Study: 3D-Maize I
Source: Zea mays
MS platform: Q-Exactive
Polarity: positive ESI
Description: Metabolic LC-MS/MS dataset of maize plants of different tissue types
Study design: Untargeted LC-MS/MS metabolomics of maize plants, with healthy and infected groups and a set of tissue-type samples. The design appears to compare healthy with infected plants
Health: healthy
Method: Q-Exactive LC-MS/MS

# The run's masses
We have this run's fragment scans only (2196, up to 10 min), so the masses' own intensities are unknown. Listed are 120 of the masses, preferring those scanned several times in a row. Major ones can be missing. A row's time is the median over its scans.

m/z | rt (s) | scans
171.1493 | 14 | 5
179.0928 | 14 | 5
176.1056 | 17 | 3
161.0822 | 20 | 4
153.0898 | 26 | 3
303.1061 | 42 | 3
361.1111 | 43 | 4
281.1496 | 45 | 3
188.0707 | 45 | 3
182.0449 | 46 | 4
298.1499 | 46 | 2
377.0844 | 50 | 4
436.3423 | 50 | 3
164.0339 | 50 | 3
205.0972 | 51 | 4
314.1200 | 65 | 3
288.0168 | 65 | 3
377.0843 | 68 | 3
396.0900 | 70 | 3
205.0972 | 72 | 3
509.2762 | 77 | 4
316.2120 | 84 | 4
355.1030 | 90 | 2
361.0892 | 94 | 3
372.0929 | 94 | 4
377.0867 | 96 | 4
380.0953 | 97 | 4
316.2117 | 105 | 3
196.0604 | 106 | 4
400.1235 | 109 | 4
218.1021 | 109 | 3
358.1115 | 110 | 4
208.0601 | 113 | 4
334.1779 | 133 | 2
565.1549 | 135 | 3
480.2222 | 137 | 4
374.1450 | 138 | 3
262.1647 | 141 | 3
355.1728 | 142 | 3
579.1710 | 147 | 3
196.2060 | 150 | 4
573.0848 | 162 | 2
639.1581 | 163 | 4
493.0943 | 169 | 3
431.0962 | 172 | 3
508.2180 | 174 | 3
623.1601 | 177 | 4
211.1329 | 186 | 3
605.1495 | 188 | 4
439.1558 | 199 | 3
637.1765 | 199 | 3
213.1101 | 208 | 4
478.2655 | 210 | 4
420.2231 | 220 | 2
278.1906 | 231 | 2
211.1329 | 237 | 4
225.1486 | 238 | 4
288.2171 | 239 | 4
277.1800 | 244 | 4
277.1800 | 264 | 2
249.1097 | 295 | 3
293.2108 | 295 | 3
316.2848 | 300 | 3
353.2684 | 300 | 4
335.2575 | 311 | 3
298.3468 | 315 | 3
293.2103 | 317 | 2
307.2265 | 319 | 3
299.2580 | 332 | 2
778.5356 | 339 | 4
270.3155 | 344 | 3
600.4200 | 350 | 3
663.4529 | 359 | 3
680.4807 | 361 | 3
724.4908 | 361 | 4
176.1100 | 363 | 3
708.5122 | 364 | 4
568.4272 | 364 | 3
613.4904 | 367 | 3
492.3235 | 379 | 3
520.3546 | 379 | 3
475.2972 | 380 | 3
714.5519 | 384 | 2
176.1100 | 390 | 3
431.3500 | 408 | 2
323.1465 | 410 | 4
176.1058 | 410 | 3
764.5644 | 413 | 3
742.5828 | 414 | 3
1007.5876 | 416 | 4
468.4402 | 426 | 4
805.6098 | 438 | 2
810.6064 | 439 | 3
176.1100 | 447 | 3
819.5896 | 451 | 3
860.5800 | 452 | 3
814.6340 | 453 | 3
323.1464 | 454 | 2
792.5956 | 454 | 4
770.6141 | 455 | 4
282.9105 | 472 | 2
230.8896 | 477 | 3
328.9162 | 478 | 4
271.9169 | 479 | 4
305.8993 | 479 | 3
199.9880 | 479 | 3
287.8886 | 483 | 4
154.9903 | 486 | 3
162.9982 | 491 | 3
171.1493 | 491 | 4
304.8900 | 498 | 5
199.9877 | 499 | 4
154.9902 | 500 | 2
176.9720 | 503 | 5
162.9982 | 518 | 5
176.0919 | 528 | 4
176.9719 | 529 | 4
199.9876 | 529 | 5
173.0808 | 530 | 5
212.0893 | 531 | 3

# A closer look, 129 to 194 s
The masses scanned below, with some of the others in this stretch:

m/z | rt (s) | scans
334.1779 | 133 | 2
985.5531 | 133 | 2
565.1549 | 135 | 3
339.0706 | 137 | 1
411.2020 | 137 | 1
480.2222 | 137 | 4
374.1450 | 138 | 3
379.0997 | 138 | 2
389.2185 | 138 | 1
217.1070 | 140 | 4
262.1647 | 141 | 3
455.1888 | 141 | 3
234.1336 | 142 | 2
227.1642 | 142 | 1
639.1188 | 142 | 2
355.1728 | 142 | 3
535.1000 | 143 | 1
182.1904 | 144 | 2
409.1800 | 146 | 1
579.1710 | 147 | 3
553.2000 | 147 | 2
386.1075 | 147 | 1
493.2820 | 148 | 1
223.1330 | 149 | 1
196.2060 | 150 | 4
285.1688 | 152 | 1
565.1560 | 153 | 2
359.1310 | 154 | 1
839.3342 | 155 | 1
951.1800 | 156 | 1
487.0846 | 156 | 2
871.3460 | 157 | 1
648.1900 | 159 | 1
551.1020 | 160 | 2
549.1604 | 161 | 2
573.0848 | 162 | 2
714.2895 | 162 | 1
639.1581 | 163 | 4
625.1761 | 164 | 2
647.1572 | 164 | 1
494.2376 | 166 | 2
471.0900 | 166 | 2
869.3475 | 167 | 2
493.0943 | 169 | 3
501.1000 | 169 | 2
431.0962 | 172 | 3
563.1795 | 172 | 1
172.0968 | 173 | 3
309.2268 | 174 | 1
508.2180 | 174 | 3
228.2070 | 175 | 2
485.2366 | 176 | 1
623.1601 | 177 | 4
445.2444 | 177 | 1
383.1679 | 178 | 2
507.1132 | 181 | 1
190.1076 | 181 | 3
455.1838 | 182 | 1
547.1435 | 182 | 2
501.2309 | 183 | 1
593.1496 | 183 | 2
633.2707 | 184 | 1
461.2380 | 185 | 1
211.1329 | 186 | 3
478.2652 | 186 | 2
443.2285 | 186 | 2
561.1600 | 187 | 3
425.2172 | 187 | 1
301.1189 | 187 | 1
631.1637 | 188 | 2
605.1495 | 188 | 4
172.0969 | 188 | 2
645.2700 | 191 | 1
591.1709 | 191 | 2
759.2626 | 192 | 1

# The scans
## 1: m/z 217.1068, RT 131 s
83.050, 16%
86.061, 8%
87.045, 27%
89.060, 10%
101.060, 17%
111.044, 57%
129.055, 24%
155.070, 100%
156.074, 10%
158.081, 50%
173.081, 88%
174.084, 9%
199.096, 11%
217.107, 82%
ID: Ion formula C10H17O5+; adduct and structure open. Estimated probability 0.99.

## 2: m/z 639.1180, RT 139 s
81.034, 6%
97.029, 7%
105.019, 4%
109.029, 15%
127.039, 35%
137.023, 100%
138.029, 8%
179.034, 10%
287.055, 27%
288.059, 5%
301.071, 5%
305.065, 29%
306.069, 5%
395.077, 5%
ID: Assigned product ions: 305.065 C15H13O7+, 137.023 C7H5O3+, 127.039 C6H7O3+. Ion C27H27O18+, likely [M+H]+ of C27H26O18; structure open. Estimated probability 0.75.
Possible structures for C27H26O18 [M+H]+ (probability): 0.10 O=C(O)CC(=O)OCC1OC(OC2=C(c3ccc(O)c(O)c3)OC3C=C(O)C=C(O)C3C2=O)C(O)C(OC(=O)CC(=O)O)C1O (in silico); 0.05 O=C(O)CC(=O)OCC1OC(OC2=C(c3ccc(O)c(O)c3)OC3C=C(O)C=C(O)C3C2=O)C(O)C(O)C1OC(=O)CC(=O)O (in silico); 0.85 none of these

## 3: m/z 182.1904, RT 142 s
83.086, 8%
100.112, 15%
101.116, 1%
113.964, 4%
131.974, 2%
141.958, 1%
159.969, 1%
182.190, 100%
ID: Fragments: 100.112 C6H14N+, 83.086 C6H11+. Ion formula C12H24N+; adduct and structure open. Estimated probability 1.00. Likely class: Organonitrogen compounds.

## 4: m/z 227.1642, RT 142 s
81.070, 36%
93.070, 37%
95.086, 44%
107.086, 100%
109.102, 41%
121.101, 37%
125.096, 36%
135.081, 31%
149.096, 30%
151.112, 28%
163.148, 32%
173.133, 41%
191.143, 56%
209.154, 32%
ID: Fragments: 191.143 C13H19O+, 107.086 C8H11+, 95.086 C7H11+. Ion formula C13H23O3+; adduct and structure open. Estimated probability 1.00.

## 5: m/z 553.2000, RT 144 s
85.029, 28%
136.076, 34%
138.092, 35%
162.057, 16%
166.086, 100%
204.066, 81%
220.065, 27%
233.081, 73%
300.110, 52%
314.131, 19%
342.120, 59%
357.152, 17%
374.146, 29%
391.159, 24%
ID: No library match. Formula: undetermined. Low-mass fragments fit 136.076 C8H10NO+, 85.029 C4H5O2+. Commonly read as 136.076 (tyrosine immonium), though other structures fit.

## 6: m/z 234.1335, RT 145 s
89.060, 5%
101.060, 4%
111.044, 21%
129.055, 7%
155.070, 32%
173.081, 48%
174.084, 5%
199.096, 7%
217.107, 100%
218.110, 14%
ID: Assigned product ions: 217.107 C10H17O5+, 199.096 C10H15O4+, 173.081 C8H13O4+, 155.070 C8H11O3+, 129.055 C6H9O3+, 111.044 C6H7O2+. Ion formula C10H20NO5+; adduct and structure open. Estimated probability 1.00.

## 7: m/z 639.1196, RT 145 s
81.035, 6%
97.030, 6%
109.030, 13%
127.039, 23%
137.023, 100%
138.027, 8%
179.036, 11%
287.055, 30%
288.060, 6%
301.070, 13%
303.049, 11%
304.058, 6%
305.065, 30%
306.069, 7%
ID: Fragment formulas: 305.065 C15H13O7+, 287.055 C15H11O6+, 137.023 C7H5O3+. Ion C27H27O18+, likely [M+H]+ of C27H26O18; structure open. Estimated probability 0.74.
Possible structures for C27H26O18 [M+H]+ (probability): 0.10 O=C(O)CC(=O)OCC1OC(OC2=C(c3ccc(O)c(O)c3)OC3C=C(O)C=C(O)C3C2=O)C(O)C(OC(=O)CC(=O)O)C1O (in silico); 0.05 O=C(O)CC(=O)OCC1OC(OC2=C(c3ccc(O)c(O)c3)OC3C=C(O)C=C(O)C3C2=O)C(O)C(O)C1OC(=O)CC(=O)O (in silico); 0.85 none of these

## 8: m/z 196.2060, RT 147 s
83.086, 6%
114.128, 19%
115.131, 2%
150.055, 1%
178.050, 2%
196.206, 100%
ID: Fragment formulas: 114.128 C7H16N+, 83.086 C6H11+. Likely N,N-Dicyclohexylmethylamine, CN(C1CCCCC1)C1CCCCC1 (C13H25N, [M+H]+). Estimated probability 0.88. Likely class: Organonitrogen compounds.
Possible structures for C13H25N [M+H]+ (probability): 0.88 N,N-Dicyclohexylmethylamine, CN(C1CCCCC1)C1CCCCC1; 0.05 N-hept-6-enylcyclohexanamine, C=CCCCCCNC1CCCCC1; 0.07 none of these

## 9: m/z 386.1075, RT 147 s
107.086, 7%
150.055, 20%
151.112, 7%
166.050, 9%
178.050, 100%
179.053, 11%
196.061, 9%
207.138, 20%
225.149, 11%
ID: Fragments: 207.138 C13H19O2+, 196.061 C9H10NO4+, 178.050 C9H8NO3+, 166.050 C8H8NO3+, 150.055 C8H8NO2+, 107.086 C8H11+. Ion C16H20NO10+, likely [M+H]+ of C16H19NO10; structure open. Estimated probability 0.98.

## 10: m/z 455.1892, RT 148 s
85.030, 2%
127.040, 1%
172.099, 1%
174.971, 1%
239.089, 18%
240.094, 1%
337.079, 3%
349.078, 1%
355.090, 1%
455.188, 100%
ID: Tentative composition C20H32NaO10+. This ion alone may not settle the call. Estimated probability 0.70.

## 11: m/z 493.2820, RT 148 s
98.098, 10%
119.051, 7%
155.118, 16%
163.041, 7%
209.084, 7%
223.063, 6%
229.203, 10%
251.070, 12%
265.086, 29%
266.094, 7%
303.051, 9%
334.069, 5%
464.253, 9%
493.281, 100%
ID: Ion C28H37N4O4+, likely [M+H]+ of C28H36N4O4; structure open. A better scan would help confirm this. Estimated probability 0.76.
Possible structures for C28H36N4O4 [M+H]+ (probability): 0.28 O=C1C2c3cc(ccc3OC2c2ccc(O)cc2)C2CC(O)=NCCCN1CCCCNCCCN2; 0.08 O=C1CC2NCCCNCCCCN(CCCN1)C(=O)C=Cc1ccc(O)c(c1)Oc1ccc2cc1; 0.04 O=C1CC2NCCCNCCCCN(CCCN1)C(=O)C1c3c(cccc32)OC1c1ccc(O)cc1; 0.60 none of these

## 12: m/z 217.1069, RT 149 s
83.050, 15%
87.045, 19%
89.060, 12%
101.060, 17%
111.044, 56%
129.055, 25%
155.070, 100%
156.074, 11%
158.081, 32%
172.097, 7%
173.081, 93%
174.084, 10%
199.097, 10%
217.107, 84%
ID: Assigned product ions: 173.081 C8H13O4+, 155.070 C8H11O3+, 111.044 C6H7O2+. Tentatively Lactone G (AA-DEG), O=C1CCCCC(=O)OCCOCCO1 or a related isomer (C10H16O5, [M+H]+). Estimated probability 0.62.
Possible structures for C10H16O5 [M+H]+ (probability): 0.31 Lactone G (AA-DEG), O=C1CCCCC(=O)OCCOCCO1; 0.69 none of these

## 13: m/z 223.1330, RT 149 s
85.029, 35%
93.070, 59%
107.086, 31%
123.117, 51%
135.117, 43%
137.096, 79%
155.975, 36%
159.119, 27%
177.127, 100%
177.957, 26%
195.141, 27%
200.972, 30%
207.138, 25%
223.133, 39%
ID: Peaks explained: 177.127 C12H17O+, 137.096 C9H13O+, 135.117 C10H15+, 123.117 C9H15+, 93.070 C7H9+, 85.029 C4H5O2+. Ion C13H19O3+, likely [M+H]+ of C13H18O3; structure open. Estimated probability 0.85.

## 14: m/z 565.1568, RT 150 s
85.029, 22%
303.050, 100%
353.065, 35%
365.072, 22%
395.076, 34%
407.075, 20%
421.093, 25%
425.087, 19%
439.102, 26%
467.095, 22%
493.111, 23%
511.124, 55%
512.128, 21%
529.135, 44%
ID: [M+H]+ of C26H28O14; probably O=c1cc(-c2ccc(O)cc2)oc2c(C3OC(CO)C(O)C(O)C3O)c(O)c(C3OC(CO)C(O)C3O)c(O)c12 or a near isomer. A better scan would help confirm this. Estimated probability 0.76.

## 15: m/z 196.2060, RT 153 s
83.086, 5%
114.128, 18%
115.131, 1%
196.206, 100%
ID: Fragment formulas: 114.128 C7H16N+, 83.086 C6H11+. Likely N,N-Dicyclohexylmethylamine, CN(C1CCCCC1)C1CCCCC1 (C13H25N, [M+H]+). Estimated probability 0.88.
Possible structures for C13H25N [M+H]+ (probability): 0.88 N,N-Dicyclohexylmethylamine, CN(C1CCCCC1)C1CCCCC1; 0.05 N-hept-6-enylcyclohexanamine, C=CCCCCCNC1CCCCC1; 0.07 none of these

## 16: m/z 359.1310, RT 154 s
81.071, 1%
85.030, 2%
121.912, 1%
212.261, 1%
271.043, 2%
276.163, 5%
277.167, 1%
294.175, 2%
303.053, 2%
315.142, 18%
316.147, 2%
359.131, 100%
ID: Ion C14H24NaO9+, likely [M+Na]+ of C14H24O9; structure open. Estimated probability 0.92. Likely class: Fatty Acyls. A better scan would help confirm this.

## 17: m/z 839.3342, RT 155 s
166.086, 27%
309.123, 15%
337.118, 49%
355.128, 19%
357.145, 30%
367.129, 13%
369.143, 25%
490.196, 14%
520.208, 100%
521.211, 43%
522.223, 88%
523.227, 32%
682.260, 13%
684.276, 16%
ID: Assigned ions: 520.208 C28H30N3O7+, 337.118 C19H17N2O4+. Tentative composition C41H51N4O15+. Estimated probability 0.72.

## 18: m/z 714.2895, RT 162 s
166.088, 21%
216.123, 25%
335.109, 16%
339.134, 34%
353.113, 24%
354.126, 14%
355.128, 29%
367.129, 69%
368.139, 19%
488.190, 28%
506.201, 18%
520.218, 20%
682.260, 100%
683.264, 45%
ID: Ion C35H44N3O13+, likely [M+H]+ of C35H43N3O13; structure open. A better scan would help confirm this. Estimated probability 0.74.

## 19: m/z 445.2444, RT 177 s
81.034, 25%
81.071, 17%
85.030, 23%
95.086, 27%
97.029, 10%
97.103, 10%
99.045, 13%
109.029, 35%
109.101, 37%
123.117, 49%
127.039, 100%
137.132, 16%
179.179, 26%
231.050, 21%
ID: Assigned ions: 127.039 C6H7O3+, 123.117 C9H15+. Ion C22H37O9+, likely [M+H]+ of C22H36O9; structure open. Estimated probability 0.77.

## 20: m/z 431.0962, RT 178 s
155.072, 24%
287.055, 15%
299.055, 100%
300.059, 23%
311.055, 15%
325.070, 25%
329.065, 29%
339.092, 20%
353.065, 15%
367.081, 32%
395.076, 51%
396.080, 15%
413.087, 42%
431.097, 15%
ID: Peaks explained: 413.087 C21H17O9+, 395.076 C21H15O8+, 367.081 C20H15O7+, 299.055 C16H11O6+. Ion formula C21H19O10+; adduct and structure open. Estimated probability 0.99. Likely class: Flavonoids.

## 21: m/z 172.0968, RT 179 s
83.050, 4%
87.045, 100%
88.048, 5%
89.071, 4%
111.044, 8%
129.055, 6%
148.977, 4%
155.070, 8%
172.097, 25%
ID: Fragments: 155.070 C8H11O3+, 87.045 C4H7O2+. Ion formula C8H14NO3+; adduct and structure open. Estimated probability 0.99.

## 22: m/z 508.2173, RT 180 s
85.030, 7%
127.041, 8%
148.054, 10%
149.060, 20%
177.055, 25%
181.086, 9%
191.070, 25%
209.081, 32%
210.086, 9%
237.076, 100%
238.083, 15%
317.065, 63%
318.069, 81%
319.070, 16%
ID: Peaks explained: 317.065 C16H13O7+, 237.076 C12H13O5+, 209.081 C11H13O4+, 191.070 C11H11O3+, 177.055 C10H9O3+, 149.060 C9H9O2+. Ion C25H34NO10+, likely [M+NH4]+ of C25H30O10; structure open. Estimated probability 0.76.

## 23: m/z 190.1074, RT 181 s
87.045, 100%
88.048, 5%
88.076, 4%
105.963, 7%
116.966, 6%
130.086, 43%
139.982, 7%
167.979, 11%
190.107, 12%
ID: Ion formula C8H16NO4+; adduct and structure open. Estimated probability 1.00. Likely class: Carboxylic acids and derivatives.

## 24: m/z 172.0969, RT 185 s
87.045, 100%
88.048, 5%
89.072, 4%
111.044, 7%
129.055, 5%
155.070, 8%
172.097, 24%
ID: Assigned product ions: 155.070 C8H11O3+, 129.055 C6H9O3+, 111.044 C6H7O2+, 87.045 C4H7O2+. Ion formula C8H14NO3+; adduct and structure open. Estimated probability 0.99.

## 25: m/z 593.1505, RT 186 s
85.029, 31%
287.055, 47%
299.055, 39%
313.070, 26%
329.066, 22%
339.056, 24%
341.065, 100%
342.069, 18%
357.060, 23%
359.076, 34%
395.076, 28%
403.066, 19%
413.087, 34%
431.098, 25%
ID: Assigned product ions: 341.065 C18H13O7+, 287.055 C15H11O6+. Ion C27H29O15+, likely [M+H]+ of C27H28O15; structure open. Estimated probability 0.97. Likely class: Flavonoids.

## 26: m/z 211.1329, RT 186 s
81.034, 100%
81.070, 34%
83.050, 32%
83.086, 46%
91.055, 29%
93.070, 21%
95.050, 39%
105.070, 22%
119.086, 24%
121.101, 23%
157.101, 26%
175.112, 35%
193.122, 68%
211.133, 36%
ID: Assigned ions: 193.122 C12H17O2+, 175.112 C12H15O+, 95.050 C6H7O+, 83.086 C6H11+, 81.070 C6H9+, 81.034 C5H5O+. Ion formula C12H19O3+; adduct and structure open. Estimated probability 1.00.
Possible structures for C12H18O3 [M+H]+ (probability): 0.29 2-furan-octanoic acid, O=C(O)CCCCCCCc1ccco1; 0.71 none of these

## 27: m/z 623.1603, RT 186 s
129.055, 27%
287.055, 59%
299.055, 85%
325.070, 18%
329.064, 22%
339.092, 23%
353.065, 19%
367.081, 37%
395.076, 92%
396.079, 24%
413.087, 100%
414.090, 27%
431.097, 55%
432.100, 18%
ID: Fragment formulas: 431.097 C21H19O10+, 413.087 C21H17O9+, 395.076 C21H15O8+, 367.081 C20H15O7+, 299.055 C16H11O6+, 287.055 C15H11O6+. Ion C28H31O16+, likely [M+H]+ of C28H30O16; structure open. Estimated probability 0.96.

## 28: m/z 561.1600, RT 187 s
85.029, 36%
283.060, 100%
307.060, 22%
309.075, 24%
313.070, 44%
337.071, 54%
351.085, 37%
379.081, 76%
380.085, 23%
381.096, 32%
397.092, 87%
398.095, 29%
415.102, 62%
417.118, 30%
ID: Assigned ions: 397.092 C21H17O8+, 283.060 C16H11O5+. cassiaoccidentalin A, CC1OC(c2c(O)cc3oc(-c4ccc(O)cc4)cc(=O)c3c2O)C(OC2OC(C)C(O)C(O)C2O)C(=O)C1O or a close isomer (C27H28O13, [M+H]+). Estimated probability 0.91. Likely class: Flavonoids.
Possible structures for C27H28O13 [M+H]+ (probability): 0.17 cassiaoccidentalin A, CC1OC(c2c(O)cc3oc(-c4ccc(O)cc4)cc(=O)c3c2O)C(OC2OC(C)C(O)C(O)C2O)C(=O)C1O; 0.04 CC1OC(c2c(O)cc(O)c3c(=O)cc(-c4ccc(O)cc4)oc23)C(OC2OC(C)C(O)C(O)C2O)C(=O)C1O; 0.79 none of these

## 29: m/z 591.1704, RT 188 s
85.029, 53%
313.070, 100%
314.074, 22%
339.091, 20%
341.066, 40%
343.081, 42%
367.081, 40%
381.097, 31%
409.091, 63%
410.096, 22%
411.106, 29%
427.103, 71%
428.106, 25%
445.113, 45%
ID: Assigned product ions: 427.103 C22H19O9+, 313.070 C17H13O6+, 85.029 C4H5O2+. Ion C28H31O14+, likely [M+H]+ of C28H30O14; structure open. Estimated probability 0.95. Likely class: Flavonoids.
Possible structures for C28H30O14 [M+H]+ (probability): 0.13 COc1cc(-c2cc(=O)c3c(O)c(C4OC(C)C(O)C(=O)C4OC4OC(C)C(O)C(O)C4O)c(O)cc3o2)ccc1O (in silico); 0.87 none of these

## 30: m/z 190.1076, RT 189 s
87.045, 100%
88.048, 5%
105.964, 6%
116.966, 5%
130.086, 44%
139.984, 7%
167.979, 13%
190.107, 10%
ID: Fragment formulas: 130.086 C6H12NO2+, 87.045 C4H7O2+. Ion formula C8H16NO4+; adduct and structure open. Estimated probability 1.00. Likely class: Carboxylic acids and derivatives.

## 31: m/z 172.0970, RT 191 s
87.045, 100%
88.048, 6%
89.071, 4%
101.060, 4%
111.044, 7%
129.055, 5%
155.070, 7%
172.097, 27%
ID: Assigned product ions: 155.070 C8H11O3+, 111.044 C6H7O2+, 87.045 C4H7O2+. Ion formula C8H14NO3+; adduct and structure open. Estimated probability 0.99.

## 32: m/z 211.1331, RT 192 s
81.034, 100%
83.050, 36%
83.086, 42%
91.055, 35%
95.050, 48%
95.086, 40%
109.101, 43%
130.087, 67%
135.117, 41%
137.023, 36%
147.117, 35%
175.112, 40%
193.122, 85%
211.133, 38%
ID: Assigned product ions: 193.122 C12H17O2+, 95.050 C6H7O+, 81.034 C5H5O+. Ion formula C12H19O3+; adduct and structure open. Estimated probability 1.00.
Possible structures for C12H18O3 [M+H]+ (probability): 0.28 2-furan-octanoic acid, O=C(O)CCCCCCCc1ccco1; 0.72 none of these

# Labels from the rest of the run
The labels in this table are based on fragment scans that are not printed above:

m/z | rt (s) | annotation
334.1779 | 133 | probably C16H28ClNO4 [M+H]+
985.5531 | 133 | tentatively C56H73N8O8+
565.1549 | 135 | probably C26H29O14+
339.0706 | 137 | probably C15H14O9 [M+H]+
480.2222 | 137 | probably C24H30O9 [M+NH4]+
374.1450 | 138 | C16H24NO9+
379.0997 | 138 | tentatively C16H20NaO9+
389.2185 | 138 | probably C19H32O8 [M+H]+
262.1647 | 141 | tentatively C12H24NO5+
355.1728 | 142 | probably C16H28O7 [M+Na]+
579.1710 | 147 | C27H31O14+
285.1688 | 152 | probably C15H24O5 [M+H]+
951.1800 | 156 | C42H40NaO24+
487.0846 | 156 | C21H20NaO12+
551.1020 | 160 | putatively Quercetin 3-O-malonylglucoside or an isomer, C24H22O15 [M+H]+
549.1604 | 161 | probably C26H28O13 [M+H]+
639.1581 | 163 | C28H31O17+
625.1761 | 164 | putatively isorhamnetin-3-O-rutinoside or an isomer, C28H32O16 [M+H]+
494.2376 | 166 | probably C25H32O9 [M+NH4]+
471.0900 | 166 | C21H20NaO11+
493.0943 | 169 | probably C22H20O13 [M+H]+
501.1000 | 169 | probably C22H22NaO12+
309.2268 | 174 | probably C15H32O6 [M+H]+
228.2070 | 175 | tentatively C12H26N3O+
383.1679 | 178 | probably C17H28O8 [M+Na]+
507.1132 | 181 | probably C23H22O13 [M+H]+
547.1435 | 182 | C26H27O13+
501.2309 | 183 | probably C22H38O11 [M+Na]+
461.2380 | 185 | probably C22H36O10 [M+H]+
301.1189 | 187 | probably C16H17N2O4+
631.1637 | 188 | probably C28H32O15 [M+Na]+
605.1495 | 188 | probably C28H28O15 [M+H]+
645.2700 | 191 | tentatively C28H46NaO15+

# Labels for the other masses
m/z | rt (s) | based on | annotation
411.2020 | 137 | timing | probably [M+Na]+ of the molecule that gives 389.2185 (C19H32O8)
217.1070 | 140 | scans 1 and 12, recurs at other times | tentatively Lactone G (AA-DEG) or an isomer, C10H16O5 [M+H]+, usually a lab contaminant (perhaps background, or a peak's tail)
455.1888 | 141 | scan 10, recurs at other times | tentatively C20H32NaO10+ (perhaps background, or a peak's tail)
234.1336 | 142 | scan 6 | C10H20NO5+
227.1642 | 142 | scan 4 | C13H23O3+
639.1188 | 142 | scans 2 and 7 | probably C27H26O18 [M+H]+
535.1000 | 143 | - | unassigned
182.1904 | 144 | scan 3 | C12H24N+
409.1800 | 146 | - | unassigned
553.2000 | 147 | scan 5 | unassigned
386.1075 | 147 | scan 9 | probably C16H19NO10 [M+H]+
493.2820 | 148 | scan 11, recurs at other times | probably C28H36N4O4 [M+H]+ (perhaps background, or a peak's tail)
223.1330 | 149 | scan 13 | probably C13H18O3 [M+H]+
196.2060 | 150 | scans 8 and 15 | likely N,N-Dicyclohexylmethylamine, C13H25N [M+H]+, usually a lab contaminant
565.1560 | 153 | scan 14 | likely O=c1cc(-c2ccc(O)cc2)oc2c(C3OC(CO)C(O)C(O)C3O)c(O)c(C3OC(CO)C(O)C3O)c(O)c12 or an isomer, C26H28O14 [M+H]+
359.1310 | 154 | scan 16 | probably C14H24O9 [M+Na]+
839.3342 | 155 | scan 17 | tentatively C41H51N4O15+
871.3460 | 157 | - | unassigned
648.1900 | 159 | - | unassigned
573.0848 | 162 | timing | probably [M+Na]+ of the molecule that gives 551.1020 (putatively Quercetin 3-O-malonylglucoside or an isomer)
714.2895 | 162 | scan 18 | probably C35H43N3O13 [M+H]+
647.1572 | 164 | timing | probably [M+Na]+ of the molecule that gives 625.1761 (putatively isorhamnetin-3-O-rutinoside or an isomer)
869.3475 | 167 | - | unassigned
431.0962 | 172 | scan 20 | C21H19O10+
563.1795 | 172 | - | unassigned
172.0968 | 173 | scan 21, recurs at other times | C8H14NO3+ (perhaps background, or a peak's tail)
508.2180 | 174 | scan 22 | probably C25H30O10 [M+NH4]+
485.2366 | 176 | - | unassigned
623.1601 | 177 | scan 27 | probably C28H30O16 [M+H]+
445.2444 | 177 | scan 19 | probably C22H36O9 [M+H]+
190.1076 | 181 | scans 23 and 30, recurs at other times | C8H16NO4+ (perhaps background, or a peak's tail)
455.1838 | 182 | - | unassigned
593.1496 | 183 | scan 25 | probably C27H28O15 [M+H]+
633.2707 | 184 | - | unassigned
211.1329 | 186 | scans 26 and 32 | C12H19O3+
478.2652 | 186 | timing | probably [M+NH4]+ of the molecule that gives 461.2380 (C22H36O10)
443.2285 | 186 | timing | probably [M+H-H2O]+ of the molecule that gives 461.2380 (C22H36O10)
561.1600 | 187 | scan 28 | cassiaoccidentalin A or an isomer, C27H28O13 [M+H]+
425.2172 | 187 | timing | probably [M+H-2H2O]+ of the molecule that gives 461.2380 (C22H36O10)
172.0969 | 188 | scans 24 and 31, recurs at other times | C8H14NO3+ (perhaps background, or a peak's tail)
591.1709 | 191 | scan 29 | probably C28H30O14 [M+H]+
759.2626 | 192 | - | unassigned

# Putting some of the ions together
- At 138 s, 2 masses probably come from one molecule, C19H32O8: 389.2185 [M+H]+ and 411.2020 [M+Na]+.
- At 160 s, 2 masses probably come from one molecule, putatively Quercetin 3-O-malonylglucoside or an isomer (C24H22O15): 551.1020 [M+H]+ and 573.0848 [M+Na]+.
- At 164 s, 2 masses probably come from one molecule, putatively isorhamnetin-3-O-rutinoside or an isomer (C28H32O16): 625.1761 [M+H]+ and 647.1572 [M+Na]+.
- At 185 s, 4 masses probably come from one molecule, C22H36O10: 461.2380 [M+H]+, 478.2652 [M+NH4]+, 443.2285 [M+H-H2O]+ and 425.2172 [M+H-2H2O]+.